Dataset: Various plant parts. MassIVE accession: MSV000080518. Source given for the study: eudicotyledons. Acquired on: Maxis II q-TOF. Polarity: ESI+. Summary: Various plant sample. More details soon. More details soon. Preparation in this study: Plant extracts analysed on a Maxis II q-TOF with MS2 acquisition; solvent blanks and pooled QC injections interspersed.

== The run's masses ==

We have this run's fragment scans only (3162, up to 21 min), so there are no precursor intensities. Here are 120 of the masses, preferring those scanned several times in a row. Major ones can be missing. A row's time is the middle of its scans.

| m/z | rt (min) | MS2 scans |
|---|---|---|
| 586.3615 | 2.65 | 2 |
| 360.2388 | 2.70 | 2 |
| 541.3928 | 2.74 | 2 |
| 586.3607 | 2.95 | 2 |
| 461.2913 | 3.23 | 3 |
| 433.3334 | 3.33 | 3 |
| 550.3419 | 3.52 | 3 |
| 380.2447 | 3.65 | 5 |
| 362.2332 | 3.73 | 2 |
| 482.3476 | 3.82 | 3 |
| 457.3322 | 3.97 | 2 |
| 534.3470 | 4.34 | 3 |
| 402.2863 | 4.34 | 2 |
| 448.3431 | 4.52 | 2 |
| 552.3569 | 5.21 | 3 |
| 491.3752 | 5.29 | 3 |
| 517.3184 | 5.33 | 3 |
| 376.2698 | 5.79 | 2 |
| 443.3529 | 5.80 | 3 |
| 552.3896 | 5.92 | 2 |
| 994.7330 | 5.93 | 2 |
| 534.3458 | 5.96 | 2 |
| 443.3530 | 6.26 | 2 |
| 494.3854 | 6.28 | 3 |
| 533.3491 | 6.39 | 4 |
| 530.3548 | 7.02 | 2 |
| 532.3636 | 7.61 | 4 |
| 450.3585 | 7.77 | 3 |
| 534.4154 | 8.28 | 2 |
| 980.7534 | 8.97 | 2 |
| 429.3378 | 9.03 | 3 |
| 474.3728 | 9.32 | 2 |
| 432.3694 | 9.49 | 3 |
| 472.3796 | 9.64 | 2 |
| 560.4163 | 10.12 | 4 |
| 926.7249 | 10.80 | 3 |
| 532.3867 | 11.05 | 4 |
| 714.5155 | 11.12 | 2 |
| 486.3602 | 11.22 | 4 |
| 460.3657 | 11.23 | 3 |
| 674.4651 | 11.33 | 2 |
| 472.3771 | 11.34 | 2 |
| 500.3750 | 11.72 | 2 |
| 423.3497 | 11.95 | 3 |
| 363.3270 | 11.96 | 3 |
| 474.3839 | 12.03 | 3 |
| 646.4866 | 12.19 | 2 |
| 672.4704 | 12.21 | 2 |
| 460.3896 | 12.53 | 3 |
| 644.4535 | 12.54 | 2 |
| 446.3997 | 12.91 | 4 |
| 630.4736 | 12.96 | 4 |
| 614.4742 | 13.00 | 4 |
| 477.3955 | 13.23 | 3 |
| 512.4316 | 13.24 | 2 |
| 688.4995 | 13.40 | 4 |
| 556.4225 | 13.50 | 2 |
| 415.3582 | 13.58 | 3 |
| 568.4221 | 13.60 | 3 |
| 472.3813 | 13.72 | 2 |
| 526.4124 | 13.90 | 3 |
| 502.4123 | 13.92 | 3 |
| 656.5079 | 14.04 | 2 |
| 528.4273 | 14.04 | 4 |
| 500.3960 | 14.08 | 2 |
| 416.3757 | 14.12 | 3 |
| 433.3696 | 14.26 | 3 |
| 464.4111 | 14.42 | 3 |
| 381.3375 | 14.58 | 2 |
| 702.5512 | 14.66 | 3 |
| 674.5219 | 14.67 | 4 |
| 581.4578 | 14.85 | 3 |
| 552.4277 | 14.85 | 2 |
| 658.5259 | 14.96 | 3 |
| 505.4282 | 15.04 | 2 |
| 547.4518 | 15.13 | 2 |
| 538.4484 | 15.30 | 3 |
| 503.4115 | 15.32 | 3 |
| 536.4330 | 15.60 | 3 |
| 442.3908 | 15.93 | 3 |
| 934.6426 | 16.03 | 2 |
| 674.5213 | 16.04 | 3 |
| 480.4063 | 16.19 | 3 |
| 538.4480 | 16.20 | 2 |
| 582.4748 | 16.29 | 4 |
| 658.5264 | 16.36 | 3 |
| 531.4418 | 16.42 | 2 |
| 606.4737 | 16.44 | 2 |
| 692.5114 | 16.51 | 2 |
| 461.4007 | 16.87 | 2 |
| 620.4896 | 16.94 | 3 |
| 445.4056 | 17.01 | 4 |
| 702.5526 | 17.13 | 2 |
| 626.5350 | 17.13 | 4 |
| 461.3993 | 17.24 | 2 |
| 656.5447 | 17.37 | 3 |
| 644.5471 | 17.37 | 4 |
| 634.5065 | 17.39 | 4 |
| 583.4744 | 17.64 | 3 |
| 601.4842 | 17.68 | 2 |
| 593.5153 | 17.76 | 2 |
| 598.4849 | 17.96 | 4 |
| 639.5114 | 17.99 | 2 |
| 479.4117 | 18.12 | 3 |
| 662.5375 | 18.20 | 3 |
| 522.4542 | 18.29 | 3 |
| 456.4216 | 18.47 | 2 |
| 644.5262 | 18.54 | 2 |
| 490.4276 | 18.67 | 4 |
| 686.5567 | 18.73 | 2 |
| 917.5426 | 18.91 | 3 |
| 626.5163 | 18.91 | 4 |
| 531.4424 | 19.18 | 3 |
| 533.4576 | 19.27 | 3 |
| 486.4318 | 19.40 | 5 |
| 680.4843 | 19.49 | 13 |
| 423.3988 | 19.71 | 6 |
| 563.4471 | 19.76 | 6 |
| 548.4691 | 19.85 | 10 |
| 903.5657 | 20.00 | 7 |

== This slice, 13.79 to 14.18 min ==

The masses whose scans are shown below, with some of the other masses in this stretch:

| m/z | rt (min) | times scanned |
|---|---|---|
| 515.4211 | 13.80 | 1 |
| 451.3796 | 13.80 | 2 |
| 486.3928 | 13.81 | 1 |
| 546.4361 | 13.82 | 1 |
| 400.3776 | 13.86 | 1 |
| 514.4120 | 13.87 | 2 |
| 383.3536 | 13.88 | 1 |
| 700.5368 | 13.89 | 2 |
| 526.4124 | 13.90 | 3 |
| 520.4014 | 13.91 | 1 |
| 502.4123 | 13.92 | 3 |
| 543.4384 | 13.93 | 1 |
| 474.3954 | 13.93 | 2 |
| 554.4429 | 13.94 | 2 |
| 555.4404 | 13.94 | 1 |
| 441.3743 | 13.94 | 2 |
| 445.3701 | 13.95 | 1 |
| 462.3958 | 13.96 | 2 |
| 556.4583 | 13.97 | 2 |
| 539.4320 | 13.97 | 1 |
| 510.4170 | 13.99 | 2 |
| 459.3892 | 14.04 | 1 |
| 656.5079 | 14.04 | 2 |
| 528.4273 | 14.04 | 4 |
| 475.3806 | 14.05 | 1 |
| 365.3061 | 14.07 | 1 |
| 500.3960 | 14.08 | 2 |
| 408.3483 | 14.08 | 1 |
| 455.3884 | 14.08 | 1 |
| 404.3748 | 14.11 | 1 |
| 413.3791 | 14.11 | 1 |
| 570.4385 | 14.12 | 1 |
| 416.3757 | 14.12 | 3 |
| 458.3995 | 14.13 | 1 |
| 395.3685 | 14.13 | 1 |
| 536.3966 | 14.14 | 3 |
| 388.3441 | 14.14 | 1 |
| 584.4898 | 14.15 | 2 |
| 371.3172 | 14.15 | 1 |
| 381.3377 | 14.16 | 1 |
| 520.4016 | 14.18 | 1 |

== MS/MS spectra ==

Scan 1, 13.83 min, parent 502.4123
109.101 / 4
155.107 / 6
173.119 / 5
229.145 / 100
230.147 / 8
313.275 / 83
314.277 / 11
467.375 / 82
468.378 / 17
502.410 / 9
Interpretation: Best ion formula, uncertain: C28H56NO6+.
Peak formulas, by exact mass: 109.101: C8H13+ | 155.107: C9H15O2+ | 173.119: C9H17O3+ | 229.145: C12H21O4+ | 313.275: C19H37O3+ | 467.375: C28H51O5+ (loss of H2O + NH3) | 502.410: C28H56NO6+ precursor

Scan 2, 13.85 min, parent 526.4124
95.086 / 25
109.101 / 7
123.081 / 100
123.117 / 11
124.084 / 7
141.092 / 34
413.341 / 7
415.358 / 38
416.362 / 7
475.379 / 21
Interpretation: Ion C30H56NO6+, likely [M+NH4]+ of C30H52O6; structure open.
Peak formulas, by exact mass: 95.086: C7H11+ | 109.101: C8H13+ | 123.081: C8H11O+ | 141.092: C8H13O2+ | 413.341: C28H45O2+ | 415.358: C28H47O2+

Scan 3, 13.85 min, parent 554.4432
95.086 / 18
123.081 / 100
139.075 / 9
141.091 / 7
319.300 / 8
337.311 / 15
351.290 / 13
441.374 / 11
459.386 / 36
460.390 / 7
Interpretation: Ion C32H60NO6+, likely [M+NH4]+ of C32H56O6; structure open.
Peak formulas, by exact mass: 95.086: C7H11+ | 123.081: C8H11O+ | 139.075: C8H11O2+ | 141.091: C8H13O2+ | 319.300: C22H39O+ | 337.311: C22H41O2+ | 351.290: C22H39O3+ | 441.374: C30H49O2+ | 459.386: C30H51O3+

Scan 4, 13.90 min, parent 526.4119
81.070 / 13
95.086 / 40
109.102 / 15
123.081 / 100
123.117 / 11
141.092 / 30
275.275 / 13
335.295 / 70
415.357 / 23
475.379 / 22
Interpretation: Ion C30H56NO6+, likely [M+NH4]+ of C30H52O6; structure open.
Peak formulas, by exact mass: 81.070: C6H9+ | 95.086: C7H11+ | 109.102: C8H13+ | 123.081: C8H11O+ | 141.092: C8H13O2+ | 275.275: C20H35+ | 335.295: C22H39O2+ | 415.357: C28H47O2+

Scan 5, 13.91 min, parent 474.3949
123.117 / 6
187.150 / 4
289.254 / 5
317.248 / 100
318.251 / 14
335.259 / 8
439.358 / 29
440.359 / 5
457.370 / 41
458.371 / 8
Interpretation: Composition C30H52NO3+; not identified further.
Peak formulas, by exact mass: 187.150: C14H19+ | 289.254: C20H33O+ | 317.248: C21H33O2+ | 335.259: C21H35O3+ | 439.358: C30H47O2+ (loss of H2O + NH3) | 457.370: C30H49O3+ (loss of NH3)

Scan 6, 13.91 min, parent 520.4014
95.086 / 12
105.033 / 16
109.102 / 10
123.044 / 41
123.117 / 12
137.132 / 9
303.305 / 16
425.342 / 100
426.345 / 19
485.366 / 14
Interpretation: Ion C31H54NO5+, likely [M+NH4]+ of C31H50O5; structure open.
Peak formulas, by exact mass: 95.086: C7H11+ | 105.033: C7H5O+ | 109.102: C8H13+ | 123.044: C7H7O2+ | 137.132: C10H17+ | 303.305: C22H39+ | 425.342: C29H45O2+ | 485.366: C31H49O4+ (loss of H2O + NH3)

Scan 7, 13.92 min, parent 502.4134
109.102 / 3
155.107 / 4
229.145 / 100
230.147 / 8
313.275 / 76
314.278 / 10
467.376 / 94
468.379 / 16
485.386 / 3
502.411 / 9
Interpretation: Best ion formula, uncertain: C28H56NO6+.
Peak formulas, by exact mass: 155.107: C9H15O2+ | 229.145: C12H21O4+ | 313.275: C19H37O3+ | 467.376: C28H51O5+ (loss of H2O + NH3) | 502.411: C28H56NO6+ precursor

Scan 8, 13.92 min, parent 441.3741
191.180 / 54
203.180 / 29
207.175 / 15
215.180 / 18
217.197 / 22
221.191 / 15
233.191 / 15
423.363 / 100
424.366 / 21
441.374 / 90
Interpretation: Composition C30H49O2+; not identified further.
Peak formulas, by exact mass: 191.180: C14H23+ | 203.180: C15H23+ | 207.175: C14H23O+ | 215.180: C16H23+ | 217.197: C16H25+ | 221.191: C15H25O+ | 233.191: C16H25O+ | 423.363: C30H47O+ (loss of H2O) | 441.374: C30H49O2+ precursor

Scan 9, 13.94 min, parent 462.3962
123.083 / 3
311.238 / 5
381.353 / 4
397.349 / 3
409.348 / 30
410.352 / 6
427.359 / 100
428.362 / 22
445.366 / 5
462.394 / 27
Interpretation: Ion C29H52NO3+, likely [M+NH4]+ of C29H48O3; structure open.
Peak formulas, by exact mass: 409.348: C29H45O+ (loss of 2 H2O + NH3) | 427.359: C29H47O2+ (loss of H2O + NH3) | 462.394: C29H52NO3+ precursor

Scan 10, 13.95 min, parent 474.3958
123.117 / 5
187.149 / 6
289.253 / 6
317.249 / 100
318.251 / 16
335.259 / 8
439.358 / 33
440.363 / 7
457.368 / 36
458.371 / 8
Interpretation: Composition C30H52NO3+; not identified further.
Peak formulas, by exact mass: 187.149: C14H19+ | 289.253: C20H33O+ | 317.249: C21H33O2+ | 335.259: C21H35O3+ | 439.358: C30H47O2+ (loss of H2O + NH3) | 457.368: C30H49O3+ (loss of NH3)

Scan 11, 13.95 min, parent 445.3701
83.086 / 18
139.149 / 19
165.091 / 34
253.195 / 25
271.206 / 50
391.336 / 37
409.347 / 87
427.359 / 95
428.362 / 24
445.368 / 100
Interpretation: Composition C29H49O3+; not identified further. Class: Steroids and steroid derivatives.
Peak formulas, by exact mass: 83.086: C6H11+ | 139.149: C10H19+ | 165.091: C10H13O2+ | 271.206: C19H27O+ | 391.336: C29H43+ (loss of 3 H2O) | 409.347: C29H45O+ (loss of 2 H2O) | 427.359: C29H47O2+ (loss of H2O) | 445.368: C29H49O3+ precursor

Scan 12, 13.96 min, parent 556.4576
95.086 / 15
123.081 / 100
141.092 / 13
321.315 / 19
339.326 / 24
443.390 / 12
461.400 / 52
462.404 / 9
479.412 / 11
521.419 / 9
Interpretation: Ion C32H62NO6+, likely [M+NH4]+ of C32H58O6; structure open.
Peak formulas, by exact mass: 95.086: C7H11+ | 123.081: C8H11O+ | 141.092: C8H13O2+ | 321.315: C22H41O+ | 339.326: C22H43O2+ | 443.390: C30H51O2+ | 461.400: C30H53O3+ | 479.412: C30H55O4+ (loss of C2H7NO2) | 521.419: C32H57O5+ (loss of H2O + NH3)

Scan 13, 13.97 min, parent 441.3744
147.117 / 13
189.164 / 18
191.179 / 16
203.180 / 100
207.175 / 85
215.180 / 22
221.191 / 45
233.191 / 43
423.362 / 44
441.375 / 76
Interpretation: Composition C30H49O2+; not identified further. Class: Prenol lipids.
Peak formulas, by exact mass: 189.164: C14H21+ | 191.179: C14H23+ | 203.180: C15H23+ | 207.175: C14H23O+ | 215.180: C16H23+ | 221.191: C15H25O+ | 233.191: C16H25O+ | 423.362: C30H47O+ (loss of H2O) | 441.375: C30H49O2+ precursor

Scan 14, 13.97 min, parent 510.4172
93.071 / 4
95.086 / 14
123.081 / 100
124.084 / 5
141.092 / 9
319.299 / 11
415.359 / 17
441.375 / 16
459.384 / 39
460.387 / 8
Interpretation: Ion C30H56NO5+, likely [M+NH4]+ of C30H52O5; structure open.
Peak formulas, by exact mass: 93.071: C7H9+ | 95.086: C7H11+ | 123.081: C8H11O+ | 141.092: C8H13O2+ | 319.299: C22H39O+ | 415.359: C28H47O2+

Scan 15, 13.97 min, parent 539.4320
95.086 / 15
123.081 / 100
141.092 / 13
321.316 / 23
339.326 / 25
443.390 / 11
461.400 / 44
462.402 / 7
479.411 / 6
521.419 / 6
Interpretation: Appears at about the same time as scan 12, and the two masses fit one molecule, C32H58O6, as [M+NH4]+ there and [M+H]+ here. So this ion is probably C32H59O6+.
Peak formulas, by exact mass: 95.086: C7H11+ | 123.081: C8H11O+ | 141.092: C8H13O2+ | 321.316: C22H41O+ | 339.326: C22H43O2+ | 443.390: C30H51O2+ | 461.400: C30H53O3+ (loss of C2H6O3) | 479.411: C30H55O4+ (loss of C2H4O2) | 521.419: C32H57O5+ (loss of H2O)

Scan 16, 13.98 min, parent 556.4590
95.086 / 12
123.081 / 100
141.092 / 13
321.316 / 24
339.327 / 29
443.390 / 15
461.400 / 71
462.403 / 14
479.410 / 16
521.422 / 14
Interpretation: Ion C32H62NO6+, likely [M+NH4]+ of C32H58O6; structure open.
Peak formulas, by exact mass: 95.086: C7H11+ | 123.081: C8H11O+ | 141.092: C8H13O2+ | 321.316: C22H41O+ | 339.327: C22H43O2+ | 443.390: C30H51O2+ | 461.400: C30H53O3+ | 479.410: C30H55O4+ (loss of C2H7NO2) | 521.422: C32H57O5+ (loss of H2O + NH3)

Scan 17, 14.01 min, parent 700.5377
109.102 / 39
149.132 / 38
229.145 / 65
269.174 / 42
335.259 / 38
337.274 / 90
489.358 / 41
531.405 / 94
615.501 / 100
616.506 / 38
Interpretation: Small ions: 109.102 C8H13+.

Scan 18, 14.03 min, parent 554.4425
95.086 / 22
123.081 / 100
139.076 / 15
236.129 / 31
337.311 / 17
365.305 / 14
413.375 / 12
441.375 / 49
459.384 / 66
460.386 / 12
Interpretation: Composition C32H60NO6+; not identified further.
Peak formulas, by exact mass: 95.086: C7H11+ | 123.081: C8H11O+ | 139.076: C8H11O2+ | 236.129: C13H18NO3+ | 337.311: C22H41O2+ | 365.305: C23H41O3+ | 441.375: C30H49O2+ | 459.384: C30H51O3+

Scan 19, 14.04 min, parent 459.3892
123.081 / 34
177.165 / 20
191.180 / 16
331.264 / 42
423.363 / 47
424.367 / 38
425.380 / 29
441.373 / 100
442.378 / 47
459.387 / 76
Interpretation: No confident match or formula.

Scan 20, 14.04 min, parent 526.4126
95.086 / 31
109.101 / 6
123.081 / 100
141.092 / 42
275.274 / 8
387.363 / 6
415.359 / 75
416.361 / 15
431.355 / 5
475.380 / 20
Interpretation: Ion C30H56NO6+, likely [M+NH4]+ of C30H52O6; structure open.
Peak formulas, by exact mass: 95.086: C7H11+ | 109.101: C8H13+ | 123.081: C8H11O+ | 141.092: C8H13O2+ | 275.274: C20H35+ | 387.363: C27H47O+ | 415.359: C28H47O2+ | 431.355: C28H47O3+

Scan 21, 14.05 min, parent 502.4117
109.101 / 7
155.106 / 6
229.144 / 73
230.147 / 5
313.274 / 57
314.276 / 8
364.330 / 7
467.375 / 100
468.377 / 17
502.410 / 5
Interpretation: Best ion formula, uncertain: C28H56NO6+.
Peak formulas, by exact mass: 109.101: C8H13+ | 229.144: C12H21O4+ | 313.274: C19H37O3+ | 467.375: C28H51O5+ (loss of H2O + NH3) | 502.410: C28H56NO6+ precursor

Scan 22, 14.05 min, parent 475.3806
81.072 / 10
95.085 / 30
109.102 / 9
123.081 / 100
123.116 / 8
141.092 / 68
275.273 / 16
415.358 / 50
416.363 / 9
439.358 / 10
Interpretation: Elutes with scan 14, and the two masses fit one molecule, C30H52O5, as [M+NH4]+ there and [M+H-H2O]+ here. That would make the ion C30H51O4+.
Peak formulas, by exact mass: 95.085: C7H11+ | 109.102: C8H13+ | 123.081: C8H11O+ | 141.092: C8H13O2+ | 275.273: C20H35+ | 415.358: C28H47O2+ (loss of C2H4O2) | 439.358: C30H47O2+ (loss of 2 H2O)

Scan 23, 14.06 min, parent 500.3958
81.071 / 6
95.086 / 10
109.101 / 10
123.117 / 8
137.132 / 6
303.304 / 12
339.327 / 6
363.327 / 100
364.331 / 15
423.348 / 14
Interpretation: Ion C28H54NO6+, likely [M+NH4]+ of C28H50O6; structure open.
Peak formulas, by exact mass: 81.071: C6H9+ | 95.086: C7H11+ | 109.101: C8H13+ | 137.132: C10H17+ | 339.327: C22H43O2+ | 363.327: C24H43O2+ | 423.348: C26H47O4+ (loss of C2H7NO2)

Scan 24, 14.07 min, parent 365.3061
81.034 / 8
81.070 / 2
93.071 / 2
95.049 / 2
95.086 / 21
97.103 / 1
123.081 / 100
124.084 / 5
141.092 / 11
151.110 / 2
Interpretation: Best ion formula, uncertain: C23H41O3+. The call may need more than this one scan.
Peak formulas, by exact mass: 81.034: C5H5O+ | 95.086: C7H11+ | 123.081: C8H11O+ | 141.092: C8H13O2+

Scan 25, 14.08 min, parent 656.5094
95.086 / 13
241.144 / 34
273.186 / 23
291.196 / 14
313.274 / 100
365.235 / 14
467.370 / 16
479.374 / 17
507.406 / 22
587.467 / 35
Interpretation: Ion C37H70NO8+, likely [M+NH4]+ of C37H66O8; structure open.
Peak formulas, by exact mass: 95.086: C7H11+ | 241.144: C13H21O4+ | 273.186: C18H25O2+ | 291.196: C18H27O3+ | 313.274: C19H37O3+ | 479.374: C29H51O5+ | 507.406: C31H55O5+

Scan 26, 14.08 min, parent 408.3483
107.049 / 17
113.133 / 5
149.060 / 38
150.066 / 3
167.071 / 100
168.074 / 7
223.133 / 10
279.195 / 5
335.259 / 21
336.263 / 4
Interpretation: [M+NH4]+ of C25H42O3; probably Octyl-3,5-di-tert-butyl-4-hydroxyhydrocinnamate, CCCCCCCCOC(=O)CCc1cc(C(C)(C)C)c(O)c(C(C)(C)C)c1 or a near isomer.
Chance of each structure for C25H42O3 [M+NH4]+: Octyl-3,5-di-tert-butyl-4-hydroxyhydrocinnamate, CCCCCCCCOC(=O)CCc1cc(C(C)(C)C)c(O)c(C(C)(C)C)c1, p=21% | 2-ethylhexyl 3-(3,5-ditert-butyl-4-hydroxyphenyl)propanoate, CCCCC(CC)COC(=O)CCc1cc(C(C)(C)C)c(O)c(C(C)(C)C)c1, p=9% | CC(C)CCCCCOC(=O)CCc1cc(C(C)(C)C)c(O)c(C(C)(C)C)c1, p=3% | something else, p=67%
Peak formulas, by exact mass: 107.049: C7H7O+ | 113.133: C8H17+ | 149.060: C9H9O2+ | 167.071: C9H11O3+ | 223.133: C13H19O3+ | 279.195: C17H27O3+ | 335.259: C21H35O3+ (loss of C4H11N)

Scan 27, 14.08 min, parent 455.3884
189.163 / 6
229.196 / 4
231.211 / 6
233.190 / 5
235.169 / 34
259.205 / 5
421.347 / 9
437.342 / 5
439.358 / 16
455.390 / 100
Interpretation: Best ion formula, uncertain: C31H51O2+.
Chance of each structure for C31H50O2 [M+H]+: molfarnate, CC(C)=CCCC(C)=CCCC(C)=CCOC(=O)CC=C(C)CCC=C(C)CCC=C(C)C, p=37% | C=C(C)C1CCC2(C(C)=O)CCC3(C)C(CCC4C5(C)CCC(O)C(C)(C)C5CCC43C)C12, p=14% | CC(=O)C12CCC(C)C(C)C1C1=CCC3C4(C)CCC(O)C(C)(C)C4CCC3(C)C1(C)CC2, p=5% | something else, p=44%
Peak formulas, by exact mass: 229.196: C17H25+ | 231.211: C17H27+ | 233.190: C16H25O+ | 235.169: C15H23O2+ | 259.205: C18H27O+ | 421.347: C30H45O+ | 439.358: C30H47O2+ (loss of CH4) | 455.390: C31H51O2+ precursor

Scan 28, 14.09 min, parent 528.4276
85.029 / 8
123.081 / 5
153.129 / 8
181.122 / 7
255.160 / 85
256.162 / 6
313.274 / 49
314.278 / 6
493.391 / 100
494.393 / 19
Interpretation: Best ion formula, uncertain: C30H58NO6+.
Peak formulas, by exact mass: 85.029: C4H5O2+ | 123.081: C8H11O+ | 153.129: C10H17O+ | 181.122: C11H17O2+ | 255.160: C14H23O4+ | 313.274: C19H37O3+ | 493.391: C30H53O5+ (loss of H2O + NH3)

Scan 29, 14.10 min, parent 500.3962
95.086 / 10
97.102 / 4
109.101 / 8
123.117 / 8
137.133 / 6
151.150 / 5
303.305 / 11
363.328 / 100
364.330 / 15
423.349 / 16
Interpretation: Ion C28H54NO6+, likely [M+NH4]+ of C28H50O6; structure open.
Peak formulas, by exact mass: 95.086: C7H11+ | 97.102: C7H13+ | 109.101: C8H13+ | 137.133: C10H17+ | 303.305: C22H39+ | 363.328: C24H43O2+ | 423.349: C26H47O4+ (loss of C2H7NO2)

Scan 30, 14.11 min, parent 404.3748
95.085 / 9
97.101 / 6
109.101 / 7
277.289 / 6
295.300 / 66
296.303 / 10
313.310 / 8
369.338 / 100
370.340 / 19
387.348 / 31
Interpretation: Tentatively the lipid MG 20:0 (C23H46O4, [M+NH4]+).
Peak formulas, by exact mass: 95.085: C7H11+ | 97.101: C7H13+ | 109.101: C8H13+ | 277.289: C20H37+ | 295.300: C20H39O+ | 313.310: C20H41O2+ (loss of C3H9NO2) | 369.338: C23H45O3+ (loss of H2O + NH3) | 387.348: C23H47O4+ (loss of NH3)

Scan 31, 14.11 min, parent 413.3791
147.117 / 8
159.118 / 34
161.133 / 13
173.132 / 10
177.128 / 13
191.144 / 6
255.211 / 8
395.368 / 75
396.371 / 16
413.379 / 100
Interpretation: Level 3: related to the [M+H-H2O]+ ion of 7alpha-Hydroxycholesterol, CC(C)CCCC(C)C1CCC2C3C(O)C=C4CC(O)CCC4(C)C3CCC12C, with +C2H4 (+28.0313 Da). Ion formula C29H49O+. Treat the relationship as a lead only.
Peak formulas, by exact mass: 173.132: C13H17+ | 177.128: C12H17O+ | 191.144: C13H19O+ | 255.211: C19H27+ | 395.368: C29H47+ (loss of H2O) | 413.379: C29H49O+ precursor

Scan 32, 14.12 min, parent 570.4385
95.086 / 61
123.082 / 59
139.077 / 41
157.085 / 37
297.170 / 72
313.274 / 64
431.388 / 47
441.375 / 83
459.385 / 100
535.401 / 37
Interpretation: Mass differences fit H2O + NH3 to 535.401. Small ions: 123.082 C8H11O+, 95.086 C7H11+.

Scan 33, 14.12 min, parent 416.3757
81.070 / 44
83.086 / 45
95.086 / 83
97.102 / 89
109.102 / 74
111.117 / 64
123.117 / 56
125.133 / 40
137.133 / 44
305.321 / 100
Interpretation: Ion C24H50NO4+, likely [M+NH4]+ of C24H46O4; structure open.
Peak formulas, by exact mass: 81.070: C6H9+ | 83.086: C6H11+ | 95.086: C7H11+ | 97.102: C7H13+ | 109.102: C8H13+ | 111.117: C8H15+ | 125.133: C9H17+ | 137.133: C10H17+ | 305.321: C22H41+

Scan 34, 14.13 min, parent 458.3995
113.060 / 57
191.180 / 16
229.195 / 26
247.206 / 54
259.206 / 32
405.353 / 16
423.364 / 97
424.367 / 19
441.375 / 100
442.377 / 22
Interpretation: Composition C30H52NO2+; not identified further.
Peak formulas, by exact mass: 113.060: C6H9O2+ | 191.180: C14H23+ | 229.195: C17H25+ | 247.206: C17H27O+ | 259.206: C18H27O+ | 405.353: C30H45+ (loss of 2 H2O + NH3) | 423.364: C30H47O+ (loss of H2O + NH3) | 441.375: C30H49O2+ (loss of NH3)

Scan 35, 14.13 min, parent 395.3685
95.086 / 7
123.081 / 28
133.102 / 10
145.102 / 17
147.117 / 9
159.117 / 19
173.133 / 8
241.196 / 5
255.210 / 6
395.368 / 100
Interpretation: Best ion formula, uncertain: C29H47+. Class: Steroids and steroid derivatives.
Chance of each structure: Ikshusterol, CCC(CCC(C)C1CCC2C3C(O)C=C4CC(O)CCC4(C)C3CCC12C)C(C)C as [M+H-2H2O]+, p=19% | Stigmast-4-ene-3,6-diol, CCC(CCC(C)C1CCC2C3CC(O)C4=CC(O)CCC4(C)C3CCC12C)C(C)C as [M+H-2H2O]+, p=4% | CCC(CCC(C)C1CCC2C3C=CC4=CC=CCC4(C)C3CCC12C)C(C)C as [M+H]+, p=4% | something else, p=73%
Peak formulas, by exact mass: 95.086: C7H11+ | 145.102: C11H13+ | 173.133: C13H17+ | 241.196: C18H25+ | 395.368: C29H47+ precursor

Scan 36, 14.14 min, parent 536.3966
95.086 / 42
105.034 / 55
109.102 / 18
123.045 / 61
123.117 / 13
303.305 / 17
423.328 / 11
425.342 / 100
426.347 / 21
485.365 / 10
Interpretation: Ion C31H54NO6+, likely [M+NH4]+ of C31H50O6; structure open.
Peak formulas, by exact mass: 95.086: C7H11+ | 105.034: C7H5O+ | 109.102: C8H13+ | 123.045: C7H7O2+ | 303.305: C22H39+ | 423.328: C29H43O2+ | 425.342: C29H45O2+

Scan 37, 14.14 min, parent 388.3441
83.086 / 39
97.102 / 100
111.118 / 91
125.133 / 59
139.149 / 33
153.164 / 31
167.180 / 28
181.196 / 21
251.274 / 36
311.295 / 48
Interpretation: Ion C22H46NO4+, likely [M+NH4]+ of C22H42O4; structure open.
Peak formulas, by exact mass: 83.086: C6H11+ | 97.102: C7H13+ | 111.118: C8H15+ | 125.133: C9H17+ | 139.149: C10H19+ | 153.164: C11H21+ | 167.180: C12H23+ | 181.196: C13H25+ | 251.274: C18H35+ | 311.295: C20H39O2+ (loss of C2H7NO2)

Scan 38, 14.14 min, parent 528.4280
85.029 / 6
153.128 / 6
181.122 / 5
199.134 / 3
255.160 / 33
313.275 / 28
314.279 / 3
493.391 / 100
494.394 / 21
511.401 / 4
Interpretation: Best ion formula, uncertain: C30H58NO6+.
Peak formulas, by exact mass: 85.029: C4H5O2+ | 153.128: C10H17O+ | 181.122: C11H17O2+ | 255.160: C14H23O4+ | 313.275: C19H37O3+ | 493.391: C30H53O5+ (loss of H2O + NH3) | 511.401: C30H55O6+ (loss of NH3)

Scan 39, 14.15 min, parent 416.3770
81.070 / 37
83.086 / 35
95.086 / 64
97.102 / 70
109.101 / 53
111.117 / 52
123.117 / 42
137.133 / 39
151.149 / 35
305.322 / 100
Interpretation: Ion C24H50NO4+, likely [M+NH4]+ of C24H46O4; structure open.
Peak formulas, by exact mass: 81.070: C6H9+ | 83.086: C6H11+ | 95.086: C7H11+ | 97.102: C7H13+ | 109.101: C8H13+ | 111.117: C8H15+ | 137.133: C10H17+ | 151.149: C11H19+ | 305.322: C22H41+

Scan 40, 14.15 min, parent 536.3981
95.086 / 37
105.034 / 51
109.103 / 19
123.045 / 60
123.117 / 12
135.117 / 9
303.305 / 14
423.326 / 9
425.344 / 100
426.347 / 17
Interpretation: Ion C31H54NO6+, likely [M+NH4]+ of C31H50O6; structure open.
Peak formulas, by exact mass: 95.086: C7H11+ | 105.034: C7H5O+ | 109.103: C8H13+ | 123.045: C7H7O2+ | 303.305: C22H39+ | 423.326: C29H43O2+ | 425.344: C29H45O2+

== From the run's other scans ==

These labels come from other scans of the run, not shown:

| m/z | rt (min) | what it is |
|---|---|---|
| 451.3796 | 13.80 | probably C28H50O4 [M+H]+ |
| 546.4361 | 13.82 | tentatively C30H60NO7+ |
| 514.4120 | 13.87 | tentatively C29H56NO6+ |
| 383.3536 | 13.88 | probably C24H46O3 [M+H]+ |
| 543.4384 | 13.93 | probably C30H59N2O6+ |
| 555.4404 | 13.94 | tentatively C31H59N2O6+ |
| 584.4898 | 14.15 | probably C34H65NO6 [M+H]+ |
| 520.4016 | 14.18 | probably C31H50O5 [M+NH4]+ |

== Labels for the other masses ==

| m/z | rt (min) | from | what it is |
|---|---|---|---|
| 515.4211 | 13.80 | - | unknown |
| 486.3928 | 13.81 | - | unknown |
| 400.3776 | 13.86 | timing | probably [M+NH4]+ of the molecule that gives 383.3536 (C24H46O3) |
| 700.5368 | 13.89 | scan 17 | unknown |
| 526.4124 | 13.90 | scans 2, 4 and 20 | probably C30H52O6 [M+NH4]+ |
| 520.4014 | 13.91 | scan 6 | probably C31H50O5 [M+NH4]+ |
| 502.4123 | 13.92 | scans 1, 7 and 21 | tentatively C28H56NO6+ |
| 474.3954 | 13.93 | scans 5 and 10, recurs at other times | C30H52NO3+ (perhaps background, or a peak's tail) |
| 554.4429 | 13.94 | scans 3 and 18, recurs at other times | probably C32H56O6 [M+NH4]+ (perhaps background, or a peak's tail) |
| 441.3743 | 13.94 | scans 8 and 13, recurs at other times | C30H49O2+ (perhaps background, or a peak's tail) |
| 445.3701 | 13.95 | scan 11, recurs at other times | C29H49O3+ (perhaps background, or a peak's tail) |
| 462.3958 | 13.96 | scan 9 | probably C29H48O3 [M+NH4]+ |
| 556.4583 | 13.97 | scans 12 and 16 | probably C32H58O6 [M+NH4]+ |
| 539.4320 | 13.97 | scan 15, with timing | probably [M+H]+ of the molecule that gives 556.4583 (C32H58O6) |
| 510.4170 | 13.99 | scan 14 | probably C30H52O5 [M+NH4]+ |
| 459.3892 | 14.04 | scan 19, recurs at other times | unknown (perhaps background, or a peak's tail) |
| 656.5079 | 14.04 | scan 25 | probably C37H66O8 [M+NH4]+ |
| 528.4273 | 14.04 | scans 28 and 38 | tentatively C30H58NO6+ |
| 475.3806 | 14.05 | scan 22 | C30H51O4+ |
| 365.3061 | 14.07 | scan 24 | tentatively C23H41O3+ |
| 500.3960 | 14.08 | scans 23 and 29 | probably C28H50O6 [M+NH4]+ |
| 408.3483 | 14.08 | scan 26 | likely Octyl-3,5-di-tert-butyl-4-hydroxyhydrocinnamate or an isomer, C25H42O3 [M+NH4]+, usually a lab contaminant |
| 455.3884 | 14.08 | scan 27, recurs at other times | tentatively C31H51O2+ (perhaps background, or a peak's tail) |
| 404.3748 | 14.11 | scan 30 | tentatively MG 20:0, C23H46O4 [M+NH4]+ |
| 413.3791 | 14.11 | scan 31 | C29H49O+ |
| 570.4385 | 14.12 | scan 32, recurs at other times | unknown (perhaps background, or a peak's tail) |
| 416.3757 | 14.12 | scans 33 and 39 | probably C24H46O4 [M+NH4]+ |
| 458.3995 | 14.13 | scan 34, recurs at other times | C30H52NO2+ (perhaps background, or a peak's tail) |
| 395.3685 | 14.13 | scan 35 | tentatively C29H47+ |
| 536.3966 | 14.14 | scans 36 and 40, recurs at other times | probably C31H50O6 [M+NH4]+ (perhaps background, or a peak's tail) |
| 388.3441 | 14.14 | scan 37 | probably C22H42O4 [M+NH4]+ |
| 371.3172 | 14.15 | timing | probably [M+H]+ of the molecule that gives 388.3441 (C22H42O4) |
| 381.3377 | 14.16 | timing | probably [M+H-H2O]+ of the molecule that gives 416.3757 (C24H46O4) |

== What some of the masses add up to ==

- At 13.88 min, 2 masses probably come from one molecule, C24H46O3: 383.3536 [M+H]+ and 400.3776 [M+NH4]+.
- At 13.97 min, 2 masses probably come from one molecule, C32H58O6: 556.4583 [M+NH4]+ and 539.4320 [M+H]+.
- At 14.12 min, 2 masses probably come from one molecule, C24H46O4: 416.3757 [M+NH4]+ and 381.3377 [M+H-H2O]+.
- At 14.14 min, 2 masses probably come from one molecule, C22H42O4: 388.3441 [M+NH4]+ and 371.3172 [M+H]+.